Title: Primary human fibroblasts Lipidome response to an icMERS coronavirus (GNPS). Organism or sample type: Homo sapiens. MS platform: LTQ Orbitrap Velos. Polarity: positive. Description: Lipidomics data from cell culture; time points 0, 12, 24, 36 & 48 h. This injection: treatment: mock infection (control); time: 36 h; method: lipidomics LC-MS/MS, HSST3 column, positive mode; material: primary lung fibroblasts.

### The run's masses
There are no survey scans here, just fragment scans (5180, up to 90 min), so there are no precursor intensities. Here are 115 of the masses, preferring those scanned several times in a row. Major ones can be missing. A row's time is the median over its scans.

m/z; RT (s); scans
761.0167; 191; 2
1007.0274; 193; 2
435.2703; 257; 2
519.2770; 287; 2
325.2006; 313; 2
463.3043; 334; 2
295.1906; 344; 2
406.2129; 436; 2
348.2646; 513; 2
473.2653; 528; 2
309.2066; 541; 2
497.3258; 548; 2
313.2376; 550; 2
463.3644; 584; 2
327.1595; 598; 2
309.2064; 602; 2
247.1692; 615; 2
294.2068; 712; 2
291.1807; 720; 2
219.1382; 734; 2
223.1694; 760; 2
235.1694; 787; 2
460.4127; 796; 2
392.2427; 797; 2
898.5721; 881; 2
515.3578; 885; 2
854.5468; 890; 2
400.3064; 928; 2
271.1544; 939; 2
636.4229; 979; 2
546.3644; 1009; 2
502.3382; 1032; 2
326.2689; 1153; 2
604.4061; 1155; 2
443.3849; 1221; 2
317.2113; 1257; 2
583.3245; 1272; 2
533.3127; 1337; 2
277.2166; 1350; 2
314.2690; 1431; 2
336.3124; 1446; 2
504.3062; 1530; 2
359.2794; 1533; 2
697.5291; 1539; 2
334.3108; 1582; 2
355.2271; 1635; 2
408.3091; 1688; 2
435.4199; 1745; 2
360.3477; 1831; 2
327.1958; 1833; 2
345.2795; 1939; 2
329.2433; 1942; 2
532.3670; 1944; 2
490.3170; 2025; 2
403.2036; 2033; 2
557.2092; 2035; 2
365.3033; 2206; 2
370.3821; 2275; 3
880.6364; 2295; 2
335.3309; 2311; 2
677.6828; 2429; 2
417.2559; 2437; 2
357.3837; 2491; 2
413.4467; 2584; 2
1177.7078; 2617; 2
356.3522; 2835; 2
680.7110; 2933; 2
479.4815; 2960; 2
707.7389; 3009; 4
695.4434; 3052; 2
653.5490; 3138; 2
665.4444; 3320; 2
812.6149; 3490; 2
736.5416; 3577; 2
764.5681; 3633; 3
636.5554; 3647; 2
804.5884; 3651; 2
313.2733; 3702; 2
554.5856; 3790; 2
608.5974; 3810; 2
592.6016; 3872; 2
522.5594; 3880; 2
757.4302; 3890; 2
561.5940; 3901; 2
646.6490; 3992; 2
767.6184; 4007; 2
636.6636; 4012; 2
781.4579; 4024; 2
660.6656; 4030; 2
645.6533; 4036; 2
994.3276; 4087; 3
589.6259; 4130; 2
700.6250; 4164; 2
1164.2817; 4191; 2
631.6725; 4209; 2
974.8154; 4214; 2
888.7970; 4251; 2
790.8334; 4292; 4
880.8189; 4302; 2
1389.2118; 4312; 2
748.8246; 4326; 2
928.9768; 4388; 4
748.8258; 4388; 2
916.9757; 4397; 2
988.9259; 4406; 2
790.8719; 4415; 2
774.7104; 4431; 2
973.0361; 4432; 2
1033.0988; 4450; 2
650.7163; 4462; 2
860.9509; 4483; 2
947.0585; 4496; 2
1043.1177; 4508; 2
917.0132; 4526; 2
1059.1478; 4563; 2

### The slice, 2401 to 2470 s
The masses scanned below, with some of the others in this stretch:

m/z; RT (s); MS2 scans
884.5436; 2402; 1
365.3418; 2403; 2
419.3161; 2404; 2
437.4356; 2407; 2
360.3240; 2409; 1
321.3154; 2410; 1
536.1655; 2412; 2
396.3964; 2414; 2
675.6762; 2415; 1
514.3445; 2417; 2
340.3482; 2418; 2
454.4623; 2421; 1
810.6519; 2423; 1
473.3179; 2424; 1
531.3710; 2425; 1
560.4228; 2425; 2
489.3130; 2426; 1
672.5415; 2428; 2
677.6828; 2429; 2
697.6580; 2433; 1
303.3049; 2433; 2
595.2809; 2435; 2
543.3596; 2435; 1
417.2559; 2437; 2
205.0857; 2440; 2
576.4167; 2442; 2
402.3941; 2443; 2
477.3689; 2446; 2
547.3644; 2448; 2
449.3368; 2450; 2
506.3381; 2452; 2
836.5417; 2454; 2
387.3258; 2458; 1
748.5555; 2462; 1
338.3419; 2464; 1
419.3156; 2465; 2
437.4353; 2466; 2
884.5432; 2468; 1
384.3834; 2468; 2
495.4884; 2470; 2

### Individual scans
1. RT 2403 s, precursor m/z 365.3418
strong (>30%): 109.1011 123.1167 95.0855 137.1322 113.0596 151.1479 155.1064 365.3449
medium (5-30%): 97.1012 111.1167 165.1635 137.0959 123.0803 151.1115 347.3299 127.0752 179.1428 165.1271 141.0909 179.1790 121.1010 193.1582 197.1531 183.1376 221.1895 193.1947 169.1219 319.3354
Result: Ion formula C24H45O2+; adduct and structure open. (p = 0.96).
Peak assignments: 95.0855: C7H11+; 97.1012: C7H13+; 109.1011: C8H13+; 111.1167: C8H15+; 113.0596: C6H9O2+; 121.1010: C9H13+; 123.0803: C8H11O+; 123.1167: C9H15+; 127.0752: C7H11O2+; 137.0959: C9H13O+; 137.1322: C10H17+; 141.0909: C8H13O2+; 151.1115: C10H15O+; 151.1479: C11H19+; 155.1064: C9H15O2+; 165.1271: C11H17O+; 165.1635: C12H21+; 169.1219: C10H17O2+; 179.1428: C12H19O+; 179.1790: C13H23+; 183.1376: C11H19O2+; 193.1582: C13H21O+; 193.1947: C14H25+; 197.1531: C12H21O2+; 221.1895: C15H25O+; 319.3354: C23H43+; 347.3299: C24H43O+; 365.3449: C24H45O2+ precursor

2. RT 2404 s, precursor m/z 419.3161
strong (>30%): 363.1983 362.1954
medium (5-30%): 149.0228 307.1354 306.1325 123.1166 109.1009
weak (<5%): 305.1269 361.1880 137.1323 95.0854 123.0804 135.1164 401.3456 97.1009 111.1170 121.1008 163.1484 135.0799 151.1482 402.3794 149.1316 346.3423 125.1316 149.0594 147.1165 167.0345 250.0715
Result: Ion formula probably C26H43O4+. This scan alone may not settle the call. Much of the strong signal is not assigned to this ion.

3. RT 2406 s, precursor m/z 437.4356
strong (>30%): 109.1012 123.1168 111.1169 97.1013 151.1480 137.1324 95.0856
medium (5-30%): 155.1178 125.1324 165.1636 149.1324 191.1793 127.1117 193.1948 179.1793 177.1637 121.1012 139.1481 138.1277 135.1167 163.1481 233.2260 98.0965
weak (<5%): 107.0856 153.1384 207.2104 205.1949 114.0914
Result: C29H57O2+; most likely C29H56O2 as [M+H]+. No structure assigned. (p = 0.86).
Peak assignments: 95.0856: C7H11+; 97.1013: C7H13+; 107.0856: C8H11+; 109.1012: C8H13+; 111.1169: C8H15+; 121.1012: C9H13+; 123.1168: C9H15+; 125.1324: C9H17+; 127.1117: C8H15O+; 135.1167: C10H15+; 137.1324: C10H17+; 139.1481: C10H19+; 149.1324: C11H17+; 151.1480: C11H19+; 163.1481: C12H19+; 165.1636: C12H21+; 177.1637: C13H21+; 179.1793: C13H23+; 191.1793: C14H23+; 193.1948: C14H25+; 233.2260: C17H29+

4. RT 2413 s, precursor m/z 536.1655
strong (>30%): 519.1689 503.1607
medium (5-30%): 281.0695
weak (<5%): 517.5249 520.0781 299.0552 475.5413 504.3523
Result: Reads as siloxane background ion. This scan alone may not settle the call. (p = 0.93)

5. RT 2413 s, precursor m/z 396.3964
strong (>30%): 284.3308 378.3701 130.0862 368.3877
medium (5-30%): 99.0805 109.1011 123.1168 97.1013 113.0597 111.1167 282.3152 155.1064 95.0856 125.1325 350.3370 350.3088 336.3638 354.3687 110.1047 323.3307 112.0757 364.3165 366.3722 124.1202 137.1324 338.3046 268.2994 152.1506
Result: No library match. Formula: undetermined. Small ions: 137.1324 C10H17+, 125.1325 C9H17+, 123.1168 C9H15+, 111.1167 C8H15+, 109.1011 C8H13+, 97.1013 C7H13+, 95.0856 C7H11+.

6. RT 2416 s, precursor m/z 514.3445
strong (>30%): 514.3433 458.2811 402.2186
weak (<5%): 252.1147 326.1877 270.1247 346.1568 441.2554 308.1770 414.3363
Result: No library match. Tentative formulas, best first: C31H49NO3P+, score 0.13. Mass differences fit C4H8 to 458.2811.

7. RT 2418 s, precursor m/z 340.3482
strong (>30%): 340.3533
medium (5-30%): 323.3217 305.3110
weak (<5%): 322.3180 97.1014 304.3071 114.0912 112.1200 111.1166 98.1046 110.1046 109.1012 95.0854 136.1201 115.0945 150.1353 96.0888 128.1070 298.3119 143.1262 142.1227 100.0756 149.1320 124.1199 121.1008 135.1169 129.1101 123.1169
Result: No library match. Formula: undetermined. Mass differences fit NH3 to 323.3217, H2O + NH3 to 305.3110. Small ions: 135.1169 C10H15+, 123.1169 C9H15+, 121.1008 C9H13+, 111.1166 C8H15+, 109.1012 C8H13+, 97.1014 C7H13+, 95.0854 C7H11+.

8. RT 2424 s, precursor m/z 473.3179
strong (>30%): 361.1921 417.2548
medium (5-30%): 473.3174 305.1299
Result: C29H46O3P+; most likely C29H45O3P as [M+H]+. No structure assigned. (p = 0.70).
Peak assignments: 305.1299: C17H22O3P+; 361.1921: C21H30O3P+; 417.2548: C25H38O3P+; 473.3174: C29H46O3P+ precursor

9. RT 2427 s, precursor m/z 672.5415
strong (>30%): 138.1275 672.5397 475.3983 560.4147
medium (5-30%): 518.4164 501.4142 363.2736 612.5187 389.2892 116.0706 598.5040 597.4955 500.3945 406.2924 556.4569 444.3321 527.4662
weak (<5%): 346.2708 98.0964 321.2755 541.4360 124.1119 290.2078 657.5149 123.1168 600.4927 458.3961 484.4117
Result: Reads as inorganic or metal-containing ion. This scan alone may not settle the call. (p = 0.78)

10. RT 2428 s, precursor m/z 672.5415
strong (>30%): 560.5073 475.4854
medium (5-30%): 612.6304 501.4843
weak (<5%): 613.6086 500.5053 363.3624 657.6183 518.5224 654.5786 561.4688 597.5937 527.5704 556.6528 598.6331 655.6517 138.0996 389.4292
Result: Reads as inorganic or metal-containing ion. (p = 0.80)

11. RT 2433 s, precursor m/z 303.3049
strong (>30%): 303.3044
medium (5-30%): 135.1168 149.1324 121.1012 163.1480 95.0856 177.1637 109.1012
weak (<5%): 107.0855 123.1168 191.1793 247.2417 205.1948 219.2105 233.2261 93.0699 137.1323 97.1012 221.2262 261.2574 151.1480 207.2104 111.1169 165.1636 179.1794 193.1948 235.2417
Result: Ion formula C22H39+; adduct and structure open. (p = 1.00).
Peak assignments: 93.0699: C7H9+; 95.0856: C7H11+; 97.1012: C7H13+; 107.0855: C8H11+; 109.1012: C8H13+; 111.1169: C8H15+; 121.1012: C9H13+; 123.1168: C9H15+; 135.1168: C10H15+; 137.1323: C10H17+; 149.1324: C11H17+; 151.1480: C11H19+; 163.1480: C12H19+; 165.1636: C12H21+; 177.1637: C13H21+; 179.1794: C13H23+; 191.1793: C14H23+; 193.1948: C14H25+; 205.1948: C15H25+; 207.2104: C15H27+; 219.2105: C16H27+; 221.2262: C16H29+; 233.2261: C17H29+; 247.2417: C18H31+; 261.2574: C19H33+; 303.3044: C22H39+ precursor
Possible structures for C22H38 [M+H]+ (probability): CCC=CCC=CCC=CCC=CCCCCCCCCC (in silico) (11%); something else (89%)

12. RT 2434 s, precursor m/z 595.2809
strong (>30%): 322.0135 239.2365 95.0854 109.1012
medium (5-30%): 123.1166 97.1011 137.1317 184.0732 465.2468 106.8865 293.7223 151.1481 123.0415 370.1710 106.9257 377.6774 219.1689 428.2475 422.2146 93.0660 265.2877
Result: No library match. Formula: undetermined. Small ions: 151.1481 C11H19+, 123.1166 C9H15+, 109.1012 C8H13+, 97.1011 C7H13+, 95.0854 C7H11+.

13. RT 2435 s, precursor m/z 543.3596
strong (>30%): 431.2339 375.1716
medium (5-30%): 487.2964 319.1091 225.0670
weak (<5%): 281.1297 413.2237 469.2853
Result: C33H52O4P+; most likely C33H51O4P as [M+H]+. No structure assigned. (p = 0.89).
Peak assignments: 225.0670: C11H14O3P+; 319.1091: C17H20O4P+; 375.1716: C21H28O4P+; 431.2339: C25H36O4P+; 487.2964: C29H44O4P+

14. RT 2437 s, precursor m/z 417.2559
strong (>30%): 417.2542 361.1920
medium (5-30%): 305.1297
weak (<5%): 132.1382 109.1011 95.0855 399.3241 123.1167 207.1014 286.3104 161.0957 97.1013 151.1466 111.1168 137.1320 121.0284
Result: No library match. Formula: undetermined. Mass differences fit C4H8 to 361.1920. Small ions: 132.1382 C7H18NO+.

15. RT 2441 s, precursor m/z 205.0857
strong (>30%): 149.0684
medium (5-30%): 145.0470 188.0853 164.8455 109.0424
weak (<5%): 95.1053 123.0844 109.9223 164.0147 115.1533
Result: Ion formula C12H13O3+; adduct and structure open. This scan alone may not settle the call. Much of the strong signal is not assigned to this ion.

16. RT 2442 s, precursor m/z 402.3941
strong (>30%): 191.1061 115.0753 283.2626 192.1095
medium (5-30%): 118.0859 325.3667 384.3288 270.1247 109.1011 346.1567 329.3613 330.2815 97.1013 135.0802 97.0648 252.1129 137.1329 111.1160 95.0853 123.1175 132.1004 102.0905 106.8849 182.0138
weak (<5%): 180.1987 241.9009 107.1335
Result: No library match. Tentative formulas, best first: C24H52NO3+, score 0.10. Small ions: 137.1329 C10H17+, 123.1175 C9H15+, 118.0859 C5H12NO2+, 111.1160 C8H15+, 109.1011 C8H13+, 97.1013 C7H13+, 95.0853 C7H11+.

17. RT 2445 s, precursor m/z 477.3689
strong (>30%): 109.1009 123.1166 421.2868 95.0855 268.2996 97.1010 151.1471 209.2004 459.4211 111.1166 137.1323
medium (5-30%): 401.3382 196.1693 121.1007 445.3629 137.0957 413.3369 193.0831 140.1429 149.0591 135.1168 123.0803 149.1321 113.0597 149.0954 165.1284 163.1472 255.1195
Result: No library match. Formula: undetermined. Small ions: 165.1284 C11H17O+, 149.1321 C11H17+, 140.1429 C9H18N+, 137.1323 C10H17+, 135.1168 C10H15+, 123.1166 C9H15+, 121.1007 C9H13+, 111.1166 C8H15+, 109.1009 C8H13+, 97.1010 C7H13+, 95.0855 C7H11+.

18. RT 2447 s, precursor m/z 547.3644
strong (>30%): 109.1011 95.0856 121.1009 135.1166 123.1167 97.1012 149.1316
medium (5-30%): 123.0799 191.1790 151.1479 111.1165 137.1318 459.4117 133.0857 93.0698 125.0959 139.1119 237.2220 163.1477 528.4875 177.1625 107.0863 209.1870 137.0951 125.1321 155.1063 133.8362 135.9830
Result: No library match. Tentative formulas, best first: C32H51O7+, score 0.35. Small ions: 163.1477 C12H19+, 151.1479 C11H19+, 135.1166 C10H15+, 125.1321 C9H17+, 123.1167 C9H15+, 121.1009 C9H13+, 111.1165 C8H15+, 109.1011 C8H13+, 107.0863 C8H11+, 97.1012 C7H13+, 95.0856 C7H11+, 93.0698 C7H9+.

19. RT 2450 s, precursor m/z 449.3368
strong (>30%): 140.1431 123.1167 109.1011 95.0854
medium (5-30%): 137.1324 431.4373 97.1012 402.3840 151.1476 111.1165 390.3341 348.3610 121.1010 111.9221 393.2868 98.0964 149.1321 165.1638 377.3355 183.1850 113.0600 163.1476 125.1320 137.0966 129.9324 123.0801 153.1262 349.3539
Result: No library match. Tentative formulas, best first: C26H45N2O4+, score 0.53. Top candidate: [M+H]+ of C26H44N2O4. If C26H45N2O4+: assigned product ions: 390.3341 C25H44NO2+, 183.1850 C11H23N2+, 165.1638 C12H21+, 163.1476 C12H19+, 153.1262 C10H17O+, 151.1476 C11H19+, 149.1321 C11H17+, 140.1431 C9H18N+, 137.1324 C10H17+, 137.0966 C9H13O+, 125.1320 C9H17+, 123.1167 C9H15+, 123.0801 C8H11O+, 121.1010 C9H13+, 113.0600 C6H9O2+, 111.1165 C8H15+, 109.1011 C8H13+, 98.0964 C6H12N+, 97.1012 C7H13+, 95.0854 C7H11+.

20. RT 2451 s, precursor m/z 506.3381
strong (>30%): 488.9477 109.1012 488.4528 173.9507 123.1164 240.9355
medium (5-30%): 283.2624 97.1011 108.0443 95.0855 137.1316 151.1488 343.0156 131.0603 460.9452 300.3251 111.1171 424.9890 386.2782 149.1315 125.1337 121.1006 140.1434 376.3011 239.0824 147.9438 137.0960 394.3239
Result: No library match. Formula: undetermined. Small ions: 151.1488 C11H19+, 140.1434 C9H18N+, 123.1164 C9H15+, 121.1006 C9H13+, 111.1171 C8H15+, 109.1012 C8H13+, 97.1011 C7H13+, 95.0855 C7H11+.

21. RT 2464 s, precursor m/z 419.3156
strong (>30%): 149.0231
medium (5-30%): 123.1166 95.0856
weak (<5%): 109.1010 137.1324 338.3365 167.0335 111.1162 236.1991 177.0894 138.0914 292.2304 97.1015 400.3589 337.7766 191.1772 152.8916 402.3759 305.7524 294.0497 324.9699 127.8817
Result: C26H43O4+; most likely C26H42O4 as [M+H]+. No structure assigned. (p = 0.94). Likely class: Benzene and substituted derivatives.
Peak assignments: 95.0856: C7H11+; 109.1010: C8H13+; 123.1166: C9H15+; 149.0231: C8H5O3+

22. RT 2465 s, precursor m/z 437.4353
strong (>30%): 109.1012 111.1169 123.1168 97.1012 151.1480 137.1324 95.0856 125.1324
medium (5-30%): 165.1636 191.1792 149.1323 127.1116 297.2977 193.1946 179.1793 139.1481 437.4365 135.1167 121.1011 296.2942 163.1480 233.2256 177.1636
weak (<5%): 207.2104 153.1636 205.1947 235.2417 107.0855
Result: C29H57O2+; most likely C29H56O2 as [M+H]+. No structure assigned. (p = 0.86).
Peak assignments: 95.0856: C7H11+; 97.1012: C7H13+; 109.1012: C8H13+; 111.1169: C8H15+; 121.1011: C9H13+; 123.1168: C9H15+; 125.1324: C9H17+; 127.1116: C8H15O+; 135.1167: C10H15+; 137.1324: C10H17+; 139.1481: C10H19+; 149.1323: C11H17+; 151.1480: C11H19+; 153.1636: C11H21+; 163.1480: C12H19+; 165.1636: C12H21+; 177.1636: C13H21+; 179.1793: C13H23+; 191.1792: C14H23+; 193.1946: C14H25+; 205.1947: C15H25+; 207.2104: C15H27+; 233.2256: C17H29+; 437.4365: C29H57O2+ precursor

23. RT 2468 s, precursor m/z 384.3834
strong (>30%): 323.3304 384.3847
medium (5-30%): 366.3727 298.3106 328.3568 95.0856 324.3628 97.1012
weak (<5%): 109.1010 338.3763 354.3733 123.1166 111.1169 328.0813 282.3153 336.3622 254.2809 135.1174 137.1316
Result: C24H50NO2+; most likely C24H49NO2 as [M+H]+. No structure assigned. (p = 0.79).
Peak assignments: 95.0856: C7H11+; 97.1012: C7H13+; 109.1010: C8H13+; 298.3106: C19H40NO+; 323.3304: C22H43O+; 324.3628: C22H46N+; 328.3568: C21H46NO+; 366.3727: C24H48NO+; 384.3847: C24H50NO2+ precursor
Possible structures for C24H49NO2 [M+H]+ (probability): NAE 22:0, CCCCCCCCCCCCCCCCCCCCCC(=O)NCCO (29%); something else (71%)

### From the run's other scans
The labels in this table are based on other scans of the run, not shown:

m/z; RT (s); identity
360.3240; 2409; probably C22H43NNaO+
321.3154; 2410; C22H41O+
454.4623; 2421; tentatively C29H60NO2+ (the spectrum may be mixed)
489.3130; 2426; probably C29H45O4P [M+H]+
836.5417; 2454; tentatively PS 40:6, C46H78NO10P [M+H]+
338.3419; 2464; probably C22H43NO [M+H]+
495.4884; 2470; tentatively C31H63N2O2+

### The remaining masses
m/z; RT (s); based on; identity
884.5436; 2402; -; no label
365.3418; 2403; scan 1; C24H45O2+
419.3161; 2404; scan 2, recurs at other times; tentatively C26H43O4+ (the spectrum may be mixed) (perhaps background, or a peak's tail)
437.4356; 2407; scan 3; probably C29H56O2 [M+H]+
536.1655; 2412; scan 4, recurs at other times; probably a siloxane background ion (perhaps background, or a peak's tail)
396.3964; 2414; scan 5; no label
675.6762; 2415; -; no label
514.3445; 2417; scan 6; no label
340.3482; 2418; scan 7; no label
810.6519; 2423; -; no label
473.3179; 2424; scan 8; probably C29H45O3P [M+H]+
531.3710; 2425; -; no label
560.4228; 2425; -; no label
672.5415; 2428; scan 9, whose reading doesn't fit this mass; no label
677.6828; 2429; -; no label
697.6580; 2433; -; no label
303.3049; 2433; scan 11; C22H39+
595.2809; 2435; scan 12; no label
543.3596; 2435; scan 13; probably C33H51O4P [M+H]+
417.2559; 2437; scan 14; no label
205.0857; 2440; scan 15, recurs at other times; probably C12H13O3+ (the spectrum may be mixed) (perhaps background, or a peak's tail)
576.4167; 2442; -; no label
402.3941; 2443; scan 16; no label
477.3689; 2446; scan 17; no label
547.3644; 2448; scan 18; no label
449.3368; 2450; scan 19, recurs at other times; no label (perhaps background, or a peak's tail)
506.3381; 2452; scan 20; no label
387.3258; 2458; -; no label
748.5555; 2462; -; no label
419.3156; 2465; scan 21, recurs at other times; probably C26H42O4 [M+H]+ (perhaps background, or a peak's tail)
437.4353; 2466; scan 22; probably C29H56O2 [M+H]+
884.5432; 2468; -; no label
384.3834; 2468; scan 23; probably C24H49NO2 [M+H]+